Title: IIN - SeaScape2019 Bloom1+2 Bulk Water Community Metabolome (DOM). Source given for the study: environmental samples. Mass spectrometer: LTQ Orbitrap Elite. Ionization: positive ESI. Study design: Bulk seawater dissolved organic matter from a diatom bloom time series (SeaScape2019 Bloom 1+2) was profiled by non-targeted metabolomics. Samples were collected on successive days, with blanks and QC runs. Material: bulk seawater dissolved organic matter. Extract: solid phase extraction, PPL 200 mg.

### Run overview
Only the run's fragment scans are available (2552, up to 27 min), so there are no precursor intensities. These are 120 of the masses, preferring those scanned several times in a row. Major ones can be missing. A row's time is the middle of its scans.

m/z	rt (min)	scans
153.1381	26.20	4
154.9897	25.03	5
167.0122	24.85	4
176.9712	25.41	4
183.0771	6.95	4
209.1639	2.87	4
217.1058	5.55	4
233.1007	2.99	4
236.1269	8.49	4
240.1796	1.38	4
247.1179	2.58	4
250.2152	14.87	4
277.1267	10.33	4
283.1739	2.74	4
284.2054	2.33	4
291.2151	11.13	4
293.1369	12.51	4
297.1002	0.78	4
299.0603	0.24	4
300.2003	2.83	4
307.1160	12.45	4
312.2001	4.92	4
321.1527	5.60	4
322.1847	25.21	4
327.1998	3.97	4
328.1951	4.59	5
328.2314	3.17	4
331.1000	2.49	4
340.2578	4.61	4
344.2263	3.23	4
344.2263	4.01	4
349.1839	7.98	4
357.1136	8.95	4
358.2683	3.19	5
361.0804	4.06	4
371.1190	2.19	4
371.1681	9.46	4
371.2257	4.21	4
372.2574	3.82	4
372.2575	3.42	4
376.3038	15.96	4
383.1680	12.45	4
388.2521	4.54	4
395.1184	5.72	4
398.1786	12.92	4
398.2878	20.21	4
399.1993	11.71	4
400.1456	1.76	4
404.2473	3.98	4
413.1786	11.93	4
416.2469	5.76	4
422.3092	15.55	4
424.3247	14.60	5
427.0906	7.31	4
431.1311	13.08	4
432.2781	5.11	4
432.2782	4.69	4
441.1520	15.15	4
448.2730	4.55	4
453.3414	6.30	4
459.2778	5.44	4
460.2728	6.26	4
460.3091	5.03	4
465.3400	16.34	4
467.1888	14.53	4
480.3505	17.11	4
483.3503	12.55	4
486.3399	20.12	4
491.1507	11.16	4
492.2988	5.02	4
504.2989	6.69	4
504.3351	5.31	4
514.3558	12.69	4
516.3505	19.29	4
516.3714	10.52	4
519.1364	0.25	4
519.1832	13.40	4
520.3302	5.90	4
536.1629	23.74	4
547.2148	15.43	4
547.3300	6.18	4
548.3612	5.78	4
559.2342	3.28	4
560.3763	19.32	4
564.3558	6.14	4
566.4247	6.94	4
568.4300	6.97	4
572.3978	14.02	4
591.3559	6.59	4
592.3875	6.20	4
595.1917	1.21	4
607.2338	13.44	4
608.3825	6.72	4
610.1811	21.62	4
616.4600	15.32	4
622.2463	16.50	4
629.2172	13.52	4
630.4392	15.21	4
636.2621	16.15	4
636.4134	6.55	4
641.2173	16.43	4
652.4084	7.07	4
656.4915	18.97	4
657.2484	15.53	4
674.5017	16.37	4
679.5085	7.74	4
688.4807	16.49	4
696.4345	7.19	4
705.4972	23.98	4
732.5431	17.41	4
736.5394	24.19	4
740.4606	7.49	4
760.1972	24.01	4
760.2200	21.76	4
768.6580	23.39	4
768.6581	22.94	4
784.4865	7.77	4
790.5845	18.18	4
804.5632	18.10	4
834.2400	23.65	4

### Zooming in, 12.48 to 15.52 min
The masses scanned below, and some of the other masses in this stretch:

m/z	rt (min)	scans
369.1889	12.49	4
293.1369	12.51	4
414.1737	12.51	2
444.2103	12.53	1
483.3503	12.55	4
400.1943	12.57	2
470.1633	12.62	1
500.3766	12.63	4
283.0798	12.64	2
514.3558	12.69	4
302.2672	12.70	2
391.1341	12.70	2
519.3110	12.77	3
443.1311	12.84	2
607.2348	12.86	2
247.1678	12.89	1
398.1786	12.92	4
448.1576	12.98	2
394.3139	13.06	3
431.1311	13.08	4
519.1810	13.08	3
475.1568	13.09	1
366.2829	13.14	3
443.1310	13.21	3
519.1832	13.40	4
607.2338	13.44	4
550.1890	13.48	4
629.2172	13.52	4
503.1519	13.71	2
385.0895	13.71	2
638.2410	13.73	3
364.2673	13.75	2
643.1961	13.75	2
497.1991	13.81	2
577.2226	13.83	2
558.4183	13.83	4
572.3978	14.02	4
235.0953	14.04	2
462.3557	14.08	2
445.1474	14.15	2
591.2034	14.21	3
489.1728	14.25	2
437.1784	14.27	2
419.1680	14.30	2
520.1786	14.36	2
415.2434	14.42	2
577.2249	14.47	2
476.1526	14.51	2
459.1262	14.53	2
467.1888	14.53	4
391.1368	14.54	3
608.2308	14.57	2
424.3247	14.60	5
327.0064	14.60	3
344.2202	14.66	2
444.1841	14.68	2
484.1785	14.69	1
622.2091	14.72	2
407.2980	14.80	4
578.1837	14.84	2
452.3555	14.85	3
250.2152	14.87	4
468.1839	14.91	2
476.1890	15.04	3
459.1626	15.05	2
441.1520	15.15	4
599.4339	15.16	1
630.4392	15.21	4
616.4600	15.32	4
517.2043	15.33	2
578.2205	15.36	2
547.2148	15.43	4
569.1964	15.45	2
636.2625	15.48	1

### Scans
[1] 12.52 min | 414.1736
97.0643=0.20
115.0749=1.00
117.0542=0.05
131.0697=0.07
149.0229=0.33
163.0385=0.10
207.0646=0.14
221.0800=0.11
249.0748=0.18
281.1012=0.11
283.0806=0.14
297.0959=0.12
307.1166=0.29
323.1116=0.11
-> C19H28NO9+; most likely C19H24O9 as [M+NH4]+. No structure assigned. Confidence 0.94. Likely class: Benzene and substituted derivatives.
Assigned peaks:
97.0643 = C6H9O+
115.0749 = C6H11O2+
117.0542 = C5H9O3+
131.0697 = C6H11O3+
149.0229 = C8H5O3+
163.0385 = C9H7O3+
207.0646 = C11H11O4+
221.0800 = C12H13O4+
249.0748 = C13H13O5+
281.1012 = C14H17O6+
283.0806 = C13H15O7+
297.0959 = C14H17O7+
307.1166 = C16H19O6+
323.1116 = C16H19O7+ loss of C3H9NO2

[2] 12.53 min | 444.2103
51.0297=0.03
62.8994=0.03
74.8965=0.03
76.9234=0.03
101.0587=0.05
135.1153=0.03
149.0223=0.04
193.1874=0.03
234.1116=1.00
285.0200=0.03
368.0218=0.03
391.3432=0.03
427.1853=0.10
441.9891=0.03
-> Ion formula C23H30N3O6+; adduct and structure open. Confidence 0.90.
Assigned peaks:
101.0587 = C5H9O2+
234.1116 = C13H16NO3+
427.1853 = C23H27N2O6+ loss of NH3

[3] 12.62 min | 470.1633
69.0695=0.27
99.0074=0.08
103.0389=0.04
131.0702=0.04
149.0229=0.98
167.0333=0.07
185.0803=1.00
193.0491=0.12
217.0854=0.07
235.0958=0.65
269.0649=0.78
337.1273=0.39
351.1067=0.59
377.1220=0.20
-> C21H28NO11+; most likely C21H24O11 as [M+NH4]+. No structure assigned. Confidence 0.98.
Assigned peaks:
69.0695 = C5H9+
99.0074 = C4H3O3+
131.0702 = C6H11O3+
149.0229 = C8H5O3+
167.0333 = C8H7O4+
185.0803 = C9H13O4+
193.0491 = C10H9O4+
217.0854 = C13H13O3+
235.0958 = C13H15O4+
269.0649 = C12H13O7+
337.1273 = C17H21O7+
351.1067 = C17H19O8+
377.1220 = C19H21O8+ loss of C2H7NO3

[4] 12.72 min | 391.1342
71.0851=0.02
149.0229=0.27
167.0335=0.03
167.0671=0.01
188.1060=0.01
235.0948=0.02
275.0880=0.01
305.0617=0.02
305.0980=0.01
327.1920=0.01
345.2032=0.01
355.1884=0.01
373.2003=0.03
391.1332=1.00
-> C18H24NaO8+; most likely C18H24O8 as [M+Na]+. No structure assigned. Confidence 0.94.
Chance of each structure for C18H24O8 [M+Na]+:
0.07 O=C1OCCOCCOCCOCCOCCOC(=O)c2cccc1c2
0.04 CC(C)(CO)COC(=O)c1ccc(C(=O)OCC(C)(CO)C(=O)O)cc1 (in silico)
0.89 other
Assigned peaks:
71.0851 = C5H11+
149.0229 = C8H5O3+
167.0335 = C8H7O4+
235.0948 = C13H15O4+
305.0617 = C13H14NaO7+ loss of C5H10O
391.1332 = precursor

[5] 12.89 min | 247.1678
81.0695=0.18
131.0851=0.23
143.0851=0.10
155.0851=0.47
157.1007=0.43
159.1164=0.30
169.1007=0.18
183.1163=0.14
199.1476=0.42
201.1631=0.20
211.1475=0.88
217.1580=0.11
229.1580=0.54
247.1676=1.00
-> Ion formula C16H23O2+; adduct and structure open. Confidence 0.99.
Assigned peaks:
81.0695 = C6H9+
131.0851 = C10H11+
143.0851 = C11H11+
157.1007 = C12H13+ loss of C4H10O2
159.1164 = C12H15+ loss of C4H8O2
169.1007 = C13H13+
183.1163 = C14H15+
199.1476 = C15H19+ loss of CH4O2
201.1631 = C15H21+ loss of CH2O2
211.1475 = C16H19+ loss of 2 H2O
217.1580 = C15H21O+ loss of CH2O
229.1580 = C16H21O+ loss of H2O
247.1676 = precursor

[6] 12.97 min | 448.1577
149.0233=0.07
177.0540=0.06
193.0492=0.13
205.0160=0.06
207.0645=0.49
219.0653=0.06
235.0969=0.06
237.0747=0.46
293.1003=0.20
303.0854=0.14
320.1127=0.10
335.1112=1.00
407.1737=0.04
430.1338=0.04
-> Tentative composition C22H26NO9+. Confidence 0.67.
Assigned peaks:
149.0233 = C8H5O3+
177.0540 = C10H9O3+
193.0492 = C10H9O4+
207.0645 = C11H11O4+
219.0653 = C12H11O4+
237.0747 = C12H13O5+
293.1003 = C15H17O6+
303.0854 = C16H15O6+
320.1127 = C16H18NO6+
335.1112 = C17H19O7+

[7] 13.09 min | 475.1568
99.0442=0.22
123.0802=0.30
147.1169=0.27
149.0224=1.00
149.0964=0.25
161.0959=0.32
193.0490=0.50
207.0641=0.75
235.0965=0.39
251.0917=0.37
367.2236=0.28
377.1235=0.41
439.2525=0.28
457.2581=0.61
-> Tentative composition C24H27O10+. Confidence 0.58.
Assigned peaks:
99.0442 = C5H7O2+
123.0802 = C8H11O+
147.1169 = C11H15+
149.0224 = C8H5O3+
149.0964 = C10H13O+
161.0959 = C11H13O+
193.0490 = C10H9O4+
207.0641 = C11H11O4+
235.0965 = C13H15O4+

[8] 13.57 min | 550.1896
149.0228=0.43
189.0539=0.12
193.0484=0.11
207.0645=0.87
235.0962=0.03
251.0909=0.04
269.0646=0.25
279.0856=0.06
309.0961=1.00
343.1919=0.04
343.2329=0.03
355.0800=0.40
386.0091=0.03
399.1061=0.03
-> C26H32NO12+; most likely C26H28O12 as [M+NH4]+. No structure assigned. Confidence 0.99.
Assigned peaks:
149.0228 = C8H5O3+
189.0539 = C11H9O3+
193.0484 = C10H9O4+
207.0645 = C11H11O4+
251.0909 = C13H15O5+
269.0646 = C12H13O7+
279.0856 = C14H15O6+
309.0961 = C15H17O7+
355.0800 = C19H15O7+

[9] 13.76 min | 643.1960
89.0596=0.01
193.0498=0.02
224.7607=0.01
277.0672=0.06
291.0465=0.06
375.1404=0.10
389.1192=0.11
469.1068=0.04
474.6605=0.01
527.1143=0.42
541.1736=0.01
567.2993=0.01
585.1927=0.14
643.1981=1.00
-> C30H36NaO14+; most likely C30H36O14 as [M+Na]+. No structure assigned. Confidence 0.90.
Assigned peaks:
193.0498 = C10H9O4+
277.0672 = C12H14NaO6+
291.0465 = C12H12NaO7+
375.1404 = C18H24NaO7+
389.1192 = C18H22NaO8+
527.1143 = C24H24NaO12+
643.1981 = precursor

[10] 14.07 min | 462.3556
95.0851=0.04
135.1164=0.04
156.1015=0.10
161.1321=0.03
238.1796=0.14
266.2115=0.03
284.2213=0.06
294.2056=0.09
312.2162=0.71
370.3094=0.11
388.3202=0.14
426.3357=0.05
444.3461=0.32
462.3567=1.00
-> Ion formula C28H48NO4+; adduct and structure open. Confidence 0.99.
Assigned peaks:
95.0851 = C7H11+
135.1164 = C10H15+
156.1015 = C8H14NO2+
161.1321 = C12H17+
238.1796 = C14H24NO2+
266.2115 = C16H28NO2+
284.2213 = C16H30NO3+
294.2056 = C17H28NO3+
312.2162 = C17H30NO4+
370.3094 = C25H40NO+ loss of C3H8O3
388.3202 = C25H42NO2+ loss of C3H6O2
426.3357 = C28H44NO2+ loss of 2 H2O
444.3461 = C28H46NO3+ loss of H2O
462.3567 = precursor

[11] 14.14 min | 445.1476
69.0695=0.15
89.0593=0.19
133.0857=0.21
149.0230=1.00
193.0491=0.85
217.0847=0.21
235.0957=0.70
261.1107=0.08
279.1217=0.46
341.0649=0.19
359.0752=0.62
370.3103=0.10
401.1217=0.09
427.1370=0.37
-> C23H25O9+; most likely C23H24O9 as [M+H]+. No structure assigned. Confidence 0.84.
Assigned peaks:
69.0695 = C5H9+
89.0593 = C4H9O2+
133.0857 = C6H13O3+
149.0230 = C8H5O3+
193.0491 = C10H9O4+
217.0847 = C13H13O3+
235.0957 = C13H15O4+
261.1107 = C15H17O4+
279.1217 = C15H19O5+
341.0649 = C18H13O7+
359.0752 = C18H15O8+ loss of C5H10O
401.1217 = C21H21O8+ loss of C2H4O
427.1370 = C23H23O8+ loss of H2O

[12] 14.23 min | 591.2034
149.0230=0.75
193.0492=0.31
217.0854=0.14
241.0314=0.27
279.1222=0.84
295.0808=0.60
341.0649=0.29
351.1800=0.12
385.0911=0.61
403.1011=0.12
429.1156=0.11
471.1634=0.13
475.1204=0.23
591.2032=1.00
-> Ion formula C29H35O13+; adduct and structure open. This ion alone may not settle the call. Confidence 0.91.
Assigned peaks:
149.0230 = C8H5O3+
193.0492 = C10H9O4+
217.0854 = C13H13O3+
279.1222 = C15H19O5+
295.0808 = C14H15O7+
341.0649 = C18H13O7+
351.1800 = C19H27O6+
385.0911 = C20H17O8+
403.1011 = C20H19O9+
429.1156 = C22H21O9+
471.1634 = C25H27O9+
475.1204 = C23H23O11+
591.2032 = precursor

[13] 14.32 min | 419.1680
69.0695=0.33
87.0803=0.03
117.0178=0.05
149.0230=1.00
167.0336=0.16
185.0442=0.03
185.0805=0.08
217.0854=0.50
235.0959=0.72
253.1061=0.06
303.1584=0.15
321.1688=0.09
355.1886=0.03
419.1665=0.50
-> Tentative composition C22H27O8+. Confidence 0.66.
Assigned peaks:
69.0695 = C5H9+
117.0178 = C4H5O4+
149.0230 = C8H5O3+
167.0336 = C8H7O4+
185.0805 = C9H13O4+
217.0854 = C13H13O3+
235.0959 = C13H15O4+
253.1061 = C13H17O5+
303.1584 = C18H23O4+
321.1688 = C18H25O5+ loss of C4H2O3
419.1665 = precursor

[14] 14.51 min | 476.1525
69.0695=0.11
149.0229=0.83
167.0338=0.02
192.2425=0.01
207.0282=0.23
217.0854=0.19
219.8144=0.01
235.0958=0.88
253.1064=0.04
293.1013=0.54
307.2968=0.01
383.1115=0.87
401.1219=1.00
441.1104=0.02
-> C23H26NO10+; most likely C23H22O10 as [M+NH4]+. No structure assigned. Confidence 0.82.
Assigned peaks:
69.0695 = C5H9+
149.0229 = C8H5O3+
207.0282 = C10H7O5+
217.0854 = C13H13O3+
235.0958 = C13H15O4+
293.1013 = C15H17O6+
383.1115 = C21H19O7+ loss of C2H7NO3
401.1219 = C21H21O8+ loss of C2H5NO2

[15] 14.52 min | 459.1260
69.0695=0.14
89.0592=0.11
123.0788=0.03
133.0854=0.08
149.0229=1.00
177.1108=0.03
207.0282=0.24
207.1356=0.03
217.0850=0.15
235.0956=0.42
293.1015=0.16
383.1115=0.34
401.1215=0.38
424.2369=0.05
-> Appears at about the same time as scan 14, and together they fit one molecule, C23H22O10, as [M+NH4]+ there and [M+H]+ here. So this ion is probably C23H23O10+.
Assigned peaks:
69.0695 = C5H9+
89.0592 = C4H9O2+
133.0854 = C6H13O3+
149.0229 = C8H5O3+
207.0282 = C10H7O5+
217.0850 = C13H13O3+
235.0956 = C13H15O4+
293.1015 = C15H17O6+
383.1115 = C21H19O7+ loss of C2H4O3
401.1215 = C21H21O8+ loss of C2H2O2

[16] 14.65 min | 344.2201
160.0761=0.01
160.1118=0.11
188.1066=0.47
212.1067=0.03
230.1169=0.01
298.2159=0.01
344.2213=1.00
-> C21H30NO3+; most likely C21H29NO3 as [M+H]+. No structure assigned. Confidence 0.86.
Assigned peaks:
160.1118 = C11H14N+
188.1066 = C12H14NO+
212.1067 = C14H14NO+
344.2213 = precursor

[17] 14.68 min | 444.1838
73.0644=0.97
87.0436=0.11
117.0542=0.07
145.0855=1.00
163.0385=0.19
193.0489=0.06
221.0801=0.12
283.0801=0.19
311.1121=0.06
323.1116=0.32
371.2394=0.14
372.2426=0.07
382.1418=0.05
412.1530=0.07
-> C20H30NO10+; most likely C20H26O10 as [M+NH4]+. No structure assigned. Confidence 0.97.
Assigned peaks:
73.0644 = C4H9O+
87.0436 = C4H7O2+
117.0542 = C5H9O3+
145.0855 = C7H13O3+
163.0385 = C9H7O3+
193.0489 = C10H9O4+
221.0801 = C12H13O4+
283.0801 = C13H15O7+
311.1121 = C15H19O7+
323.1116 = C16H19O7+

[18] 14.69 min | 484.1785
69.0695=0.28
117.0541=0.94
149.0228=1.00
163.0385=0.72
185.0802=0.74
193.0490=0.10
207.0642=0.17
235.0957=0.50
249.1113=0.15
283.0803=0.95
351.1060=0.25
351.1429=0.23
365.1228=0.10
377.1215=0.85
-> C22H30NO11+; most likely C22H26O11 as [M+NH4]+. No structure assigned. Confidence 0.94.
Assigned peaks:
69.0695 = C5H9+
117.0541 = C5H9O3+
149.0228 = C8H5O3+
163.0385 = C9H7O3+
185.0802 = C9H13O4+
193.0490 = C10H9O4+
207.0642 = C11H11O4+
235.0957 = C13H15O4+
249.1113 = C14H17O4+
283.0803 = C13H15O7+
351.1060 = C17H19O8+
351.1429 = C18H23O7+
365.1228 = C18H21O8+
377.1215 = C19H21O8+

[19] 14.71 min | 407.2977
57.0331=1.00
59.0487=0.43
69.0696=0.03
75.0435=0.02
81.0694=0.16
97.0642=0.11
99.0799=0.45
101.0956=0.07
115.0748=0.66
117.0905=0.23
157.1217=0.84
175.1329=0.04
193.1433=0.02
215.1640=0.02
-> [M+H]+ of C21H42O7; best candidate, uncertain: C=CCOCC(C)OCC(C)OCC(C)OCC(C)OCC(C)OCC(C)O. Confidence 0.55. Likely class: Organooxygen compounds.
Chance of each structure for C21H42O7 [M+H]+:
0.55 C=CCOCC(C)OCC(C)OCC(C)OCC(C)OCC(C)OCC(C)O
0.45 other
Assigned peaks:
57.0331 = C3H5O+
59.0487 = C3H7O+
81.0694 = C6H9+
97.0642 = C6H9O+
99.0799 = C6H11O+
101.0956 = C6H13O+
115.0748 = C6H11O2+
117.0905 = C6H13O2+
157.1217 = C9H17O2+

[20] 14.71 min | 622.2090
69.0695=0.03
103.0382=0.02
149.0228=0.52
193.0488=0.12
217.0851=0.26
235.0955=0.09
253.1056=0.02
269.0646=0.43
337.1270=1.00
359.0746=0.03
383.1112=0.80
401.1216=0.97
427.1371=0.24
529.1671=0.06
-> C29H36NO14+; most likely C29H32O14 as [M+NH4]+. No structure assigned. Confidence 0.91.
Assigned peaks:
149.0228 = C8H5O3+
193.0488 = C10H9O4+
217.0851 = C13H13O3+
235.0955 = C13H15O4+
269.0646 = C12H13O7+
337.1270 = C17H21O7+
383.1112 = C21H19O7+
401.1216 = C21H21O8+
427.1371 = C23H23O8+
529.1671 = C27H29O11+ loss of C2H7NO3

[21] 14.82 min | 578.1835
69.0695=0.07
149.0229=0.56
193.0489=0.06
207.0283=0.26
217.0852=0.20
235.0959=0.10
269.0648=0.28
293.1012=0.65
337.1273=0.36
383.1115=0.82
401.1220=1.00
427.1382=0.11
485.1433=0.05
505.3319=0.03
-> C27H32NO13+; most likely C27H28O13 as [M+NH4]+. No structure assigned. Confidence 0.99.
Assigned peaks:
69.0695 = C5H9+
149.0229 = C8H5O3+
193.0489 = C10H9O4+
207.0283 = C10H7O5+
217.0852 = C13H13O3+
235.0959 = C13H15O4+
269.0648 = C12H13O7+
293.1012 = C15H17O6+
337.1273 = C17H21O7+
383.1115 = C21H19O7+
401.1220 = C21H21O8+
427.1382 = C23H23O8+
485.1433 = C25H25O10+ loss of C2H7NO3

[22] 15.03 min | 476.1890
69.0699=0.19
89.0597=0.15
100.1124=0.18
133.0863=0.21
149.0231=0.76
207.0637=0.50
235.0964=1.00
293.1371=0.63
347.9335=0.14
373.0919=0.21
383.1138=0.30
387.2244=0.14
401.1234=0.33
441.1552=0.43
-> C24H30NO9+; most likely C24H26O9 as [M+NH4]+. No structure assigned. Confidence 0.94.
Assigned peaks:
69.0699 = C5H9+
89.0597 = C4H9O2+
133.0863 = C6H13O3+
149.0231 = C8H5O3+
207.0637 = C11H11O4+
235.0964 = C13H15O4+
293.1371 = C16H21O5+
373.0919 = C19H17O8+

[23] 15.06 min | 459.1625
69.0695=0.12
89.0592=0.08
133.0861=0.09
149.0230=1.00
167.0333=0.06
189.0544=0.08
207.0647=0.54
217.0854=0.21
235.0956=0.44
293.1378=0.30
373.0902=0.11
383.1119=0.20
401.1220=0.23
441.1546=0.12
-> Elutes with scan 22, and together they fit one molecule, C24H26O9, as [M+NH4]+ there and [M+H]+ here. That would make the ion C24H27O9+.
Assigned peaks:
69.0695 = C5H9+
89.0592 = C4H9O2+
133.0861 = C6H13O3+
149.0230 = C8H5O3+
167.0333 = C8H7O4+
189.0544 = C11H9O3+
207.0647 = C11H11O4+
217.0854 = C13H13O3+
235.0956 = C13H15O4+
293.1378 = C16H21O5+
373.0902 = C19H17O8+ loss of C5H10O
383.1119 = C21H19O7+ loss of C3H8O2
401.1220 = C21H21O8+ loss of C3H6O
441.1546 = C24H25O8+ loss of H2O

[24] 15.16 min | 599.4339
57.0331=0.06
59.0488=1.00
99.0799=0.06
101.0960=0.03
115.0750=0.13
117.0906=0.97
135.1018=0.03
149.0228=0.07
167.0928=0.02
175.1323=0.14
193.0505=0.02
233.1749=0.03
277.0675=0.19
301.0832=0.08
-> Level 3: C30H62O11 | [M+H]+ | PPG (10) or isomer | CC(COC(C)COC(C)COC(C)CO)OCC(C)OCC(C)OCC(C)OCC(C)OCC(C)OCC(C)O. Compound class: Organooxygen compounds.
Assigned peaks:
57.0331 = C3H5O+
59.0488 = C3H7O+
99.0799 = C6H11O+
101.0960 = C6H13O+
115.0750 = C6H11O2+
117.0906 = C6H13O2+
175.1323 = C9H19O3+
233.1749 = C12H25O4+

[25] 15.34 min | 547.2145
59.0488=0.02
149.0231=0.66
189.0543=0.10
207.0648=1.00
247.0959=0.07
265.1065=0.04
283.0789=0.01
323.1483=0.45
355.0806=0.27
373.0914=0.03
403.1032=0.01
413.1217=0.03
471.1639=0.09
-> Tentative composition C28H35O11+. Confidence 0.58.
Assigned peaks:
149.0231 = C8H5O3+
189.0543 = C11H9O3+
207.0648 = C11H11O4+
247.0959 = C14H15O4+
323.1483 = C17H23O6+
355.0806 = C19H15O7+
471.1639 = C25H27O9+ loss of C3H8O2

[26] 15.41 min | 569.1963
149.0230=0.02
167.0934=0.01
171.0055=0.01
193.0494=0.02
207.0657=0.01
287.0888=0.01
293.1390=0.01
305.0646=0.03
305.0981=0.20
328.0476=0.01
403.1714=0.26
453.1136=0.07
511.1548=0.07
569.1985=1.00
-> C28H34NaO11+; most likely C28H34O11 as [M+Na]+. No structure assigned. Confidence 0.95. Likely class: Carboxylic acids and derivatives.
Assigned peaks:
149.0230 = C8H5O3+
193.0494 = C10H9O4+
287.0888 = C14H16NaO5+
305.0646 = C15H13O7+
305.0981 = C14H18NaO6+
403.1714 = C20H28NaO7+
453.1136 = C22H22NaO9+
511.1548 = C25H28NaO10+ loss of C3H6O
569.1985 = precursor

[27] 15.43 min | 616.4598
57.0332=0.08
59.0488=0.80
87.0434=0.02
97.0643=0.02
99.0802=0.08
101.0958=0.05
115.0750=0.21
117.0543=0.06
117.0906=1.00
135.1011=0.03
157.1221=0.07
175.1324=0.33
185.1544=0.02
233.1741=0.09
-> [M+NH4]+ of C30H62O11, probably PPG (10), CC(O)COC(C)COC(C)COC(C)COC(C)COC(C)COC(C)COC(C)COC(C)COC(C)CO. Confidence 0.80. Likely class: Organooxygen compounds.
Chance of each structure for C30H62O11 [M+NH4]+:
0.80 PPG (10), CC(O)COC(C)COC(C)COC(C)COC(C)COC(C)COC(C)COC(C)COC(C)COC(C)CO
0.06 CC(O)COC(C)COC(C)COC(C)COC(C)COCC(C)OCC(C)OCC(C)OCC(C)OCC(C)O
0.14 other
Assigned peaks:
57.0332 = C3H5O+
59.0488 = C3H7O+
99.0802 = C6H11O+
101.0958 = C6H13O+
115.0750 = C6H11O2+
117.0543 = C5H9O3+
117.0906 = C6H13O2+
157.1221 = C9H17O2+
175.1324 = C9H19O3+
233.1741 = C12H25O4+

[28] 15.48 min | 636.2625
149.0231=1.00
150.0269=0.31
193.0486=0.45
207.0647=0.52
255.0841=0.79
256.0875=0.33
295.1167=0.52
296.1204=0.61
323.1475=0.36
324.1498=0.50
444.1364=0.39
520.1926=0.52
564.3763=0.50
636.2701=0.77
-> C31H42NO13+; most likely C31H38O13 as [M+NH4]+. No structure assigned. This ion alone may not settle the call. Confidence 0.71.
Assigned peaks:
149.0231 = C8H5O3+
193.0486 = C10H9O4+
207.0647 = C11H11O4+
295.1167 = C15H19O6+
323.1475 = C17H23O6+
324.1498 = C24H20O+•
520.1926 = C26H32O11+•
636.2701 = precursor

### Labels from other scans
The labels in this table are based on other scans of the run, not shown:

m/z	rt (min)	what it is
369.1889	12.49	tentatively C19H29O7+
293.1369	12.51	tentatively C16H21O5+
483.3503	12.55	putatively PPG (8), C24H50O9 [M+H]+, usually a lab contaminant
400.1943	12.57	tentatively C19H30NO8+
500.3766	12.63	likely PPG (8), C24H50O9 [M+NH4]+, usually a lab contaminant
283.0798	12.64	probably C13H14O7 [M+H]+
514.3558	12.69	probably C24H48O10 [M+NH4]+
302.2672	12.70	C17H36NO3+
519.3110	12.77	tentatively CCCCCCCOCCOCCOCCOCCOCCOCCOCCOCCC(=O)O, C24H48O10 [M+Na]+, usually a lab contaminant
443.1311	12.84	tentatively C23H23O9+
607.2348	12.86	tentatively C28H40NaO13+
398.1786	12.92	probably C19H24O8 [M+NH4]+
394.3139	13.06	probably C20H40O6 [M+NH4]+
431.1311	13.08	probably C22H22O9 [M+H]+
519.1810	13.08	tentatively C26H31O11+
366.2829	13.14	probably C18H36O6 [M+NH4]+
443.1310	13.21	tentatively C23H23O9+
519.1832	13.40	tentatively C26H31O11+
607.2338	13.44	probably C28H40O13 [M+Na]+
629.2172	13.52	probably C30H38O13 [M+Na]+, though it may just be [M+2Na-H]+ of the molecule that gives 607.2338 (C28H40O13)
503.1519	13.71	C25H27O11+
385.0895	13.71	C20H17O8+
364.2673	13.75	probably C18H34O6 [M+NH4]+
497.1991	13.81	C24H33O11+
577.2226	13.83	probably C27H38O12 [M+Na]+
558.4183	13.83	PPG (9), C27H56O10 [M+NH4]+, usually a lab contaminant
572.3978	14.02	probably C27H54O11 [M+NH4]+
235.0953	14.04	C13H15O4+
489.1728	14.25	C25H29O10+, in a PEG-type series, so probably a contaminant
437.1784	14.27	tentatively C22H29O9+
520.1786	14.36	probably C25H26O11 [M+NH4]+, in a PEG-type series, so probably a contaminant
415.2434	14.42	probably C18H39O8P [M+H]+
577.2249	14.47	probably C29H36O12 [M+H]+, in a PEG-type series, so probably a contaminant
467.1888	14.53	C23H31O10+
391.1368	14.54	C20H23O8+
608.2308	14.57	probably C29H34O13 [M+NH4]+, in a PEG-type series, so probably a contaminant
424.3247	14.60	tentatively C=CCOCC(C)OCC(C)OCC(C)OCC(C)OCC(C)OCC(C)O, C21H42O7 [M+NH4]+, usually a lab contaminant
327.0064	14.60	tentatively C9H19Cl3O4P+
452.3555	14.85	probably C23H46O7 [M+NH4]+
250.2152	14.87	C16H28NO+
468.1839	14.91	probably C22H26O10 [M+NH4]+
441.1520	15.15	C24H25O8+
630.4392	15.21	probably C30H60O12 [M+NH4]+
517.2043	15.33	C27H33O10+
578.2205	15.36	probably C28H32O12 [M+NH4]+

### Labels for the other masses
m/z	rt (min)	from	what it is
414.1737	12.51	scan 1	probably C19H24O9 [M+NH4]+
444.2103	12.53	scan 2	C23H30N3O6+
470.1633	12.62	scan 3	probably C21H24O11 [M+NH4]+
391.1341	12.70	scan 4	probably C18H24O8 [M+Na]+
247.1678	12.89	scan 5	C16H23O2+
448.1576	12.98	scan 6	tentatively C22H26NO9+
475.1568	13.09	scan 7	tentatively C24H27O10+
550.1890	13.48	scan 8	probably C26H28O12 [M+NH4]+
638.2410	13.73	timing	probably [M+NH4]+ of the molecule that gives 643.1961 (C30H36O14)
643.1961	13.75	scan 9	probably C30H36O14 [M+Na]+
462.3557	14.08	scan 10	C28H48NO4+
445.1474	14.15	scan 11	probably C23H24O9 [M+H]+, in a PEG-type series, so probably a contaminant
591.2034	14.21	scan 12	probably C29H35O13+
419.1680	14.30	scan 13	tentatively C22H27O8+
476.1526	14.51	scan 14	probably C23H22O10 [M+NH4]+, in a PEG-type series, so probably a contaminant
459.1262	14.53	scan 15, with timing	probably [M+H]+ of the molecule that gives 476.1526 (C23H22O10), in a PEG-type series, so probably a contaminant
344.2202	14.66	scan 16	probably C21H29NO3 [M+H]+
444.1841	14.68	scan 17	probably C20H26O10 [M+NH4]+
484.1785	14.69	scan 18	probably C22H26O11 [M+NH4]+
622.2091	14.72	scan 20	probably C29H32O14 [M+NH4]+
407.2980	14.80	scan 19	tentatively C=CCOCC(C)OCC(C)OCC(C)OCC(C)OCC(C)OCC(C)O, C21H42O7 [M+H]+, usually a lab contaminant
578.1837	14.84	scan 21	probably C27H28O13 [M+NH4]+
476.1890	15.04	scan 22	probably C24H26O9 [M+NH4]+
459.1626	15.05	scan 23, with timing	probably [M+H]+ of the molecule that gives 476.1890 (C24H26O9)
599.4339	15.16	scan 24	tentatively PPG (10) or an isomer, C30H62O11 [M+H]+, usually a lab contaminant
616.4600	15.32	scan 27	likely PPG (10), C30H62O11 [M+NH4]+, usually a lab contaminant
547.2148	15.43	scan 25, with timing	probably [M+H]+ of the molecule that gives 569.1964 (C28H34O11)
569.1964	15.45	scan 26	probably C28H34O11 [M+Na]+
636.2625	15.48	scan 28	probably C31H38O13 [M+NH4]+

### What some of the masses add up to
- At 13.75 min, 2 masses probably come from one molecule, C30H36O14: 643.1961 [M+Na]+ and 638.2410 [M+NH4]+.
- At 14.51 min, 2 masses probably come from one molecule, C23H22O10, in a PEG-type series, so probably a contaminant: 476.1526 [M+NH4]+ and 459.1262 [M+H]+.
- At 15.04 min, 2 masses probably come from one molecule, C24H26O9: 476.1890 [M+NH4]+ and 459.1626 [M+H]+.
- At 15.45 min, 2 masses probably come from one molecule, C28H34O11: 569.1964 [M+Na]+ and 547.2148 [M+H]+.